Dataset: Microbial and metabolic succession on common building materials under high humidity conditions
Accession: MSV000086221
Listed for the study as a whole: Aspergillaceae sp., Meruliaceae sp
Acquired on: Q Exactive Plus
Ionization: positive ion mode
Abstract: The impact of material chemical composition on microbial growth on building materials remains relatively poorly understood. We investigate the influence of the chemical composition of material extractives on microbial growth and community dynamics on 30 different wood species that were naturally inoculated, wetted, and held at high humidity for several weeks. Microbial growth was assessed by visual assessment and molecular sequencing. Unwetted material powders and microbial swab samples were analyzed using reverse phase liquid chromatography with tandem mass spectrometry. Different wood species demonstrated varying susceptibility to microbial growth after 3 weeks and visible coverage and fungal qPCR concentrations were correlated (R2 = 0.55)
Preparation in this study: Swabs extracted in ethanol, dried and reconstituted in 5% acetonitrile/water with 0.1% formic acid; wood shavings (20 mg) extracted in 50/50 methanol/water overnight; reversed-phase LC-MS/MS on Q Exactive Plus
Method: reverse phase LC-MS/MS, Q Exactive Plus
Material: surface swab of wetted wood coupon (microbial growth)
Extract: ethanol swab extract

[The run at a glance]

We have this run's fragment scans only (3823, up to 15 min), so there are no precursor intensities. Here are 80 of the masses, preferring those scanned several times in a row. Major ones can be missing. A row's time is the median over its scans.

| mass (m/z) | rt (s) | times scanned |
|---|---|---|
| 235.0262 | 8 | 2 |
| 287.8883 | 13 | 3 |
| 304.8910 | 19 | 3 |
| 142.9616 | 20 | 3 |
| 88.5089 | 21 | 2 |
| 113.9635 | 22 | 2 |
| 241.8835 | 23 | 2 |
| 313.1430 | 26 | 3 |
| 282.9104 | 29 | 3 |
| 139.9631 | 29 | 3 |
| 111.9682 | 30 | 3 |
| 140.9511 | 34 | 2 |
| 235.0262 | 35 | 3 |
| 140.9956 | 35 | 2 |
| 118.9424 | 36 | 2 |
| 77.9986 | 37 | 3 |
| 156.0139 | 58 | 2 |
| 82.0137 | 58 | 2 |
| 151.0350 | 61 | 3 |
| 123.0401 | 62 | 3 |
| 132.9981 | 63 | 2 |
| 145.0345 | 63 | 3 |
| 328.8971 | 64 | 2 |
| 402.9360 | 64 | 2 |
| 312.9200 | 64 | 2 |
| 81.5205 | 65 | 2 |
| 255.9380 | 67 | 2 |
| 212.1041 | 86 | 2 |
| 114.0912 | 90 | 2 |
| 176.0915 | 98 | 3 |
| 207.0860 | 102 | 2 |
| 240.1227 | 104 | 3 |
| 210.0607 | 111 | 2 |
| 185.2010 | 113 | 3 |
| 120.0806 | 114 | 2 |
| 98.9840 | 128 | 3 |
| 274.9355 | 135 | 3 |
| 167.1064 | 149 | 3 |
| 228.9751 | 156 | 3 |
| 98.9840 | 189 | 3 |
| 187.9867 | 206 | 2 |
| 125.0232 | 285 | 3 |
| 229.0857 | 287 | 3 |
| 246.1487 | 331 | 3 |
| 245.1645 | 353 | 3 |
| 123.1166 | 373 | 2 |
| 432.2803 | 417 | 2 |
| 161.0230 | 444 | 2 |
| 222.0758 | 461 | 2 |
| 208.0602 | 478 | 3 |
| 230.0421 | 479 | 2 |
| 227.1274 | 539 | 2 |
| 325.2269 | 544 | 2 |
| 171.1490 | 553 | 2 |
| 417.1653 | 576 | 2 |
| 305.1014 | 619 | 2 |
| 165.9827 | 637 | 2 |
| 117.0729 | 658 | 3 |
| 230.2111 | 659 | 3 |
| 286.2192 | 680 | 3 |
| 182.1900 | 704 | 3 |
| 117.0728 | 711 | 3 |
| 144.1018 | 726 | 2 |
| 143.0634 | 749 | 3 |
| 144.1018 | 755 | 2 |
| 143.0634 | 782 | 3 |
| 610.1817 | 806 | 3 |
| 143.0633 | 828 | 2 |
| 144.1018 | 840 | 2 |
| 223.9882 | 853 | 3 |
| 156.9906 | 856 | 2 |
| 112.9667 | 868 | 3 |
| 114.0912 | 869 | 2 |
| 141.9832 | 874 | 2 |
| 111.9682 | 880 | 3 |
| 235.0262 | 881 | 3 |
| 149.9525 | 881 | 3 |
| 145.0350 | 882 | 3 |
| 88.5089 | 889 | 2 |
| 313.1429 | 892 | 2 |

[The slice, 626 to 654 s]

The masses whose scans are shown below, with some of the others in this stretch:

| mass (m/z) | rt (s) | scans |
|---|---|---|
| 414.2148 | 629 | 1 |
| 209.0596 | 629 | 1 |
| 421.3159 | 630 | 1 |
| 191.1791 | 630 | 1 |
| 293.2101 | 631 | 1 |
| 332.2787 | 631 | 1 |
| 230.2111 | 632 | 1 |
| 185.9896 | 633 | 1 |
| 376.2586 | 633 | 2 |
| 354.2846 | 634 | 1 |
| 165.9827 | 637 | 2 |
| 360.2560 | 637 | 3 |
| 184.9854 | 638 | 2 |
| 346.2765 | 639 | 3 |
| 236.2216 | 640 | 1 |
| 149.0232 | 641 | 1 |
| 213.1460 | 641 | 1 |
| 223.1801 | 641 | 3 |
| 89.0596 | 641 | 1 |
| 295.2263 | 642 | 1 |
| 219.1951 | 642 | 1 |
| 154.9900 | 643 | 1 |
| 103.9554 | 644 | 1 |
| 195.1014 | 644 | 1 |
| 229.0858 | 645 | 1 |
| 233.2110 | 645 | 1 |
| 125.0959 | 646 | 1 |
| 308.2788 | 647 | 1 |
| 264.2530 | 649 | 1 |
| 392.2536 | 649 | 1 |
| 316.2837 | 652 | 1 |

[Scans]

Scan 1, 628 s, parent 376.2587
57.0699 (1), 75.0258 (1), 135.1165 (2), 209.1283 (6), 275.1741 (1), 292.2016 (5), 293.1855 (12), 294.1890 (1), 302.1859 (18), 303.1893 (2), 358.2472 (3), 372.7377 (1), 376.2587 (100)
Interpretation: Ion formula C21H34N3O3+; adduct and structure open. (p = 0.93). Class: Benzene and substituted derivatives.
Assigned peaks: 57.0699 = C4H9+; 135.1165 = C10H15+; 209.1283 = C11H17N2O2+; 275.1741 = C16H23N2O2+; 292.2016 = C16H26N3O2+; 293.1855 = C16H25N2O3+; 302.1859 = C17H24N3O2+; 358.2472 = C21H32N3O2+; 376.2587 = C21H34N3O3+ precursor

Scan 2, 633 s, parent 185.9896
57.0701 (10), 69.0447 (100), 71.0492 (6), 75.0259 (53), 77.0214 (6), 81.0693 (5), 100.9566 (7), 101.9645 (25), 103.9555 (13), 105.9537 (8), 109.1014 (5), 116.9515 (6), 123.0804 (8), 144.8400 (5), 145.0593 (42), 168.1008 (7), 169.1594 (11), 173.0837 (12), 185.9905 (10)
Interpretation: No confident formula. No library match.

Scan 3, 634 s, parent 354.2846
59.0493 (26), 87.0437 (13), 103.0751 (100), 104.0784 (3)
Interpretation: Likely formula C17H36O6 ([M+NH4]+, ion C17H40NO6+). (p = 0.94). Class: Organooxygen compounds.
Ranked candidates for C17H36O6 [M+NH4]+: 42% CCCCOCCOCCOCOCCOCCOCCCC; 58% none of these
Assigned peaks: 59.0493 = C3H7O+; 87.0437 = C4H7O2+; 103.0751 = C5H11O2+

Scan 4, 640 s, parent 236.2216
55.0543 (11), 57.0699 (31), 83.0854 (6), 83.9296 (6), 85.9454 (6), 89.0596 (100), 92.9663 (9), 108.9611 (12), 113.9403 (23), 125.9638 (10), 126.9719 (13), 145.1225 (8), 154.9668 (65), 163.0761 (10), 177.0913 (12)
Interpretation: [M+NH4]+ of C12H26O3; best candidate, uncertain: 1-[2-(2-butoxyethoxy)ethoxy]butane, CCCCOCCOCCOCCCC. (p = 0.54). Class: Organooxygen compounds.
Ranked candidates for C12H26O3 [M+NH4]+: 54% 1-[2-(2-butoxyethoxy)ethoxy]butane, CCCCOCCOCCOCCCC; 46% none of these
Assigned peaks: 55.0543 = C4H7+; 57.0699 = C4H9+; 83.0854 = C6H11+

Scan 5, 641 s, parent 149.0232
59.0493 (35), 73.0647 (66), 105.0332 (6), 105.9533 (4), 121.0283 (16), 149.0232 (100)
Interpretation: Ion formula C8H5O3+; adduct and structure open. May be an in-source fragment.

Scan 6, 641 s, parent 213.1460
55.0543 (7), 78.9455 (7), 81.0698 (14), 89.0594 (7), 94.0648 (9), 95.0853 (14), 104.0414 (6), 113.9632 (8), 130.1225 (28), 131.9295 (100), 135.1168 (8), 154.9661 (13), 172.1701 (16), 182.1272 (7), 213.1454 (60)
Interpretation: Ion formula C10H22NaO3+; adduct and structure open. Another ion of the same compound would help confirm this. Some main peaks are unassigned, so the spectrum may be mixed.

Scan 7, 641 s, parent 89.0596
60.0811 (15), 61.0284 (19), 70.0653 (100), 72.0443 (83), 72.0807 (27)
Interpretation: Neutral losses: C2H4 to 61.0284. Fragments with one fitting formula: 61.0284 C2H5O2+. No confident formula. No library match.

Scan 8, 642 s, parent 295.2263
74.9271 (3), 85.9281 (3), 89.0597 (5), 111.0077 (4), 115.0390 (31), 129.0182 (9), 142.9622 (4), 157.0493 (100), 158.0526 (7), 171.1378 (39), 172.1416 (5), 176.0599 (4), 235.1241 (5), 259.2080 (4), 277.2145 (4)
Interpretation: Ion formula C18H31O3+; adduct and structure open. This scan alone may not settle the call. Some main peaks are unassigned, so the spectrum may be mixed.

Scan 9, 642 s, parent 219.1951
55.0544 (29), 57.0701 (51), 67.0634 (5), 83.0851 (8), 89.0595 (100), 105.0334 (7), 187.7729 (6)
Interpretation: Elutes with scan 4, and the two masses fit one molecule, C12H26O3, as [M+NH4]+ there and [M+H]+ here. [M+H]+ of C12H26O3; best candidate, uncertain: 1-[2-(2-butoxyethoxy)ethoxy]butane, CCCCOCCOCCOCCCC. (p = 0.53). Class: Organooxygen compounds.
Ranked candidates for C12H26O3 [M+H]+: 53% 1-[2-(2-butoxyethoxy)ethoxy]butane, CCCCOCCOCCOCCCC; 47% none of these
Assigned peaks: 55.0544 = C4H7+; 57.0701 = C4H9+; 83.0851 = C6H11+

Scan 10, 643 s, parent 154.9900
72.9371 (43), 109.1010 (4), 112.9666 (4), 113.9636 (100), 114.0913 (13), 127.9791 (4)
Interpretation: Reads as inorganic or metal-containing ion. (p = 0.80)

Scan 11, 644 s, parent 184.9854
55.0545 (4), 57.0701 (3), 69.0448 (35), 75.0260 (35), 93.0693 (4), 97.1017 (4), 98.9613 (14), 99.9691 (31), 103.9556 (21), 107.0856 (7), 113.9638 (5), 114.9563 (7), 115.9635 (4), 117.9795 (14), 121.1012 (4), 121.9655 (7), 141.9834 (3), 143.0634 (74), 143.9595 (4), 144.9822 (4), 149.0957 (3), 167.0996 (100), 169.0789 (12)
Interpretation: No confident formula. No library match.

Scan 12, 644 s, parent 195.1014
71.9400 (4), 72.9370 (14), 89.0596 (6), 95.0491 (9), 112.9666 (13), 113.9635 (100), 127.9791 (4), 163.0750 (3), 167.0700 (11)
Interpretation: Likely formula C11H14O3 ([M+H]+, ion C11H15O3+). Some main peaks are unassigned, so the spectrum may be mixed.

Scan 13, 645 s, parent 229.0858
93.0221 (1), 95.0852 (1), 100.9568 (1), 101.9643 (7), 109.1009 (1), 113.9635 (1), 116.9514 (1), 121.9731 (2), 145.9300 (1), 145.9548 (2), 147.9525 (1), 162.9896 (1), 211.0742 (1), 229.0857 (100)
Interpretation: Ion formula C14H13O3+; adduct and structure open. This scan alone may not settle the call.

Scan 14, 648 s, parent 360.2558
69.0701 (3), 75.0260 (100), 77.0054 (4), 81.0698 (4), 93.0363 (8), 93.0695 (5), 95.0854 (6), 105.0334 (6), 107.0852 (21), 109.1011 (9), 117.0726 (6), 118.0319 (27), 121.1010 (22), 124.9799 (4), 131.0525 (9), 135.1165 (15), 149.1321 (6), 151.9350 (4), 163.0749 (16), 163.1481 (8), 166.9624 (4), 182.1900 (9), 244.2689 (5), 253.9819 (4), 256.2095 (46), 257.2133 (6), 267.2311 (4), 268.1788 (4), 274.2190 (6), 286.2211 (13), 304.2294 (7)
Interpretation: Formula candidates: C19H38NO3S+ 0.81. If right, neutral C19H37NO3S, [M+H]+. If C19H38NO3S+: peaks explained: 304.2294 C16H34NO2S+, 274.2190 C15H32NOS+, 267.2311 C17H31O2+, 256.2095 C15H30NS+, 182.1900 C12H24N+, 163.1481 C12H19+, 163.0749 C10H11O2+, 149.1321 C11H17+, 135.1165 C10H15+, 131.0525 C6H11OS+, 121.1010 C9H13+, 118.0319 C4H8NOS+, 117.0726 C6H13S+, 109.1011 C8H13+, 107.0852 C8H11+, 105.0334 C7H5O+, 95.0854 C7H11+, 93.0695 C7H9+, 93.0363 C3H9OS+, 81.0698 C6H9+, 75.0260 C3H7S+. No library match.

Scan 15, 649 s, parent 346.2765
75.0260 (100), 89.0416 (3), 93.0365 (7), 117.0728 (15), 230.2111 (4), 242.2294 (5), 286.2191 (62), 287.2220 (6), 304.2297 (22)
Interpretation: Neutral losses: C3H6 to 304.2297. Formula candidates: C19H40NO2S+ 0.65. If right, neutral C19H39NO2S, [M+H]+. If C19H40NO2S+: fragments: 304.2297 C16H34NO2S+, 286.2191 C16H32NOS+, 117.0728 C6H13S+, 93.0365 C3H9OS+, 75.0260 C3H7S+. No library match.

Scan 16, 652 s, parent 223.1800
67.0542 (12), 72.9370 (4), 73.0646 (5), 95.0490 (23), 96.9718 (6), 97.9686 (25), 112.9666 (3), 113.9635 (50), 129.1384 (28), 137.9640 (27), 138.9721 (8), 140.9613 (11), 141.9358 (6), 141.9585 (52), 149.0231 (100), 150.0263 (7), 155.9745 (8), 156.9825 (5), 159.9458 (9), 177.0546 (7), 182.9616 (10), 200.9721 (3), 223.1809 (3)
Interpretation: Tentative composition C13H23N2O+. This spectrum alone may not be enough to confirm it. Some main peaks are unassigned, so the spectrum may be mixed.

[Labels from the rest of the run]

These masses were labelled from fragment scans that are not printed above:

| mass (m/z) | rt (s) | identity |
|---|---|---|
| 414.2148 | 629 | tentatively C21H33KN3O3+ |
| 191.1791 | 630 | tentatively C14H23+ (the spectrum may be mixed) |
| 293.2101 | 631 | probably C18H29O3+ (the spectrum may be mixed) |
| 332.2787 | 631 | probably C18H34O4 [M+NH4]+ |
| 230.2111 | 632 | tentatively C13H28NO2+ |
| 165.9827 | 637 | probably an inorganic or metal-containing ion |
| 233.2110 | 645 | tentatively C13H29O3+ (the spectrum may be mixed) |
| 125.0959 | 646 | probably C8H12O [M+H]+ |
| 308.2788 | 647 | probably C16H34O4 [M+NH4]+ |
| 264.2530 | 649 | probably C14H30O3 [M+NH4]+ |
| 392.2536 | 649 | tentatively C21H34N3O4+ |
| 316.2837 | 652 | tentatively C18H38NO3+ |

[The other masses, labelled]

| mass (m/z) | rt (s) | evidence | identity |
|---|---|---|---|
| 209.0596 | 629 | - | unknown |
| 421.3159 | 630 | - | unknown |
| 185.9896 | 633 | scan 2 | unknown |
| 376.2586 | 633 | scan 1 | C21H34N3O3+ |
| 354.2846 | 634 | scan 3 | probably C17H36O6 [M+NH4]+ |
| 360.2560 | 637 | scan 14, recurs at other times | unknown (perhaps background, or a peak's tail) |
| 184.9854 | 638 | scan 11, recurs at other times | unknown (perhaps background, or a peak's tail) |
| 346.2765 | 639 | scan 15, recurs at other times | unknown (perhaps background, or a peak's tail) |
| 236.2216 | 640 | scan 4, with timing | probably [M+NH4]+ of the molecule that gives 219.1951 (tentatively 1-[2-(2-butoxyethoxy)ethoxy]butane), usually a lab contaminant |
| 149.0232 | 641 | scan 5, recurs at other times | probably C8H5O3+ (perhaps background, or a peak's tail) |
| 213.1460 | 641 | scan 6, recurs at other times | probably C10H22NaO3+ (the spectrum may be mixed) (perhaps background, or a peak's tail) |
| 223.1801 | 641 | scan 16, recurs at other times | tentatively C13H23N2O+ (the spectrum may be mixed) (perhaps background, or a peak's tail) |
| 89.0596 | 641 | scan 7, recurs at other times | unknown (perhaps background, or a peak's tail) |
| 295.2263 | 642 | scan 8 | probably C18H31O3+ (the spectrum may be mixed) |
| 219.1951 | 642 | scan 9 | tentatively 1-[2-(2-butoxyethoxy)ethoxy]butane, C12H26O3 [M+H]+, usually a lab contaminant |
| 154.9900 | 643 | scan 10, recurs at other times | probably an inorganic or metal-containing ion (perhaps background, or a peak's tail) |
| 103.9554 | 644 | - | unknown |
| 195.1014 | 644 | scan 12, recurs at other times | probably C11H14O3 [M+H]+ (the spectrum may be mixed) (perhaps background, or a peak's tail) |
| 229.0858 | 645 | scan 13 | probably C14H13O3+ |

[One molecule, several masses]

- At 642 s, 2 masses probably come from one molecule, tentatively 1-[2-(2-butoxyethoxy)ethoxy]butane (C12H26O3), usually a lab contaminant: 219.1951 [M+H]+ and 236.2216 [M+NH4]+.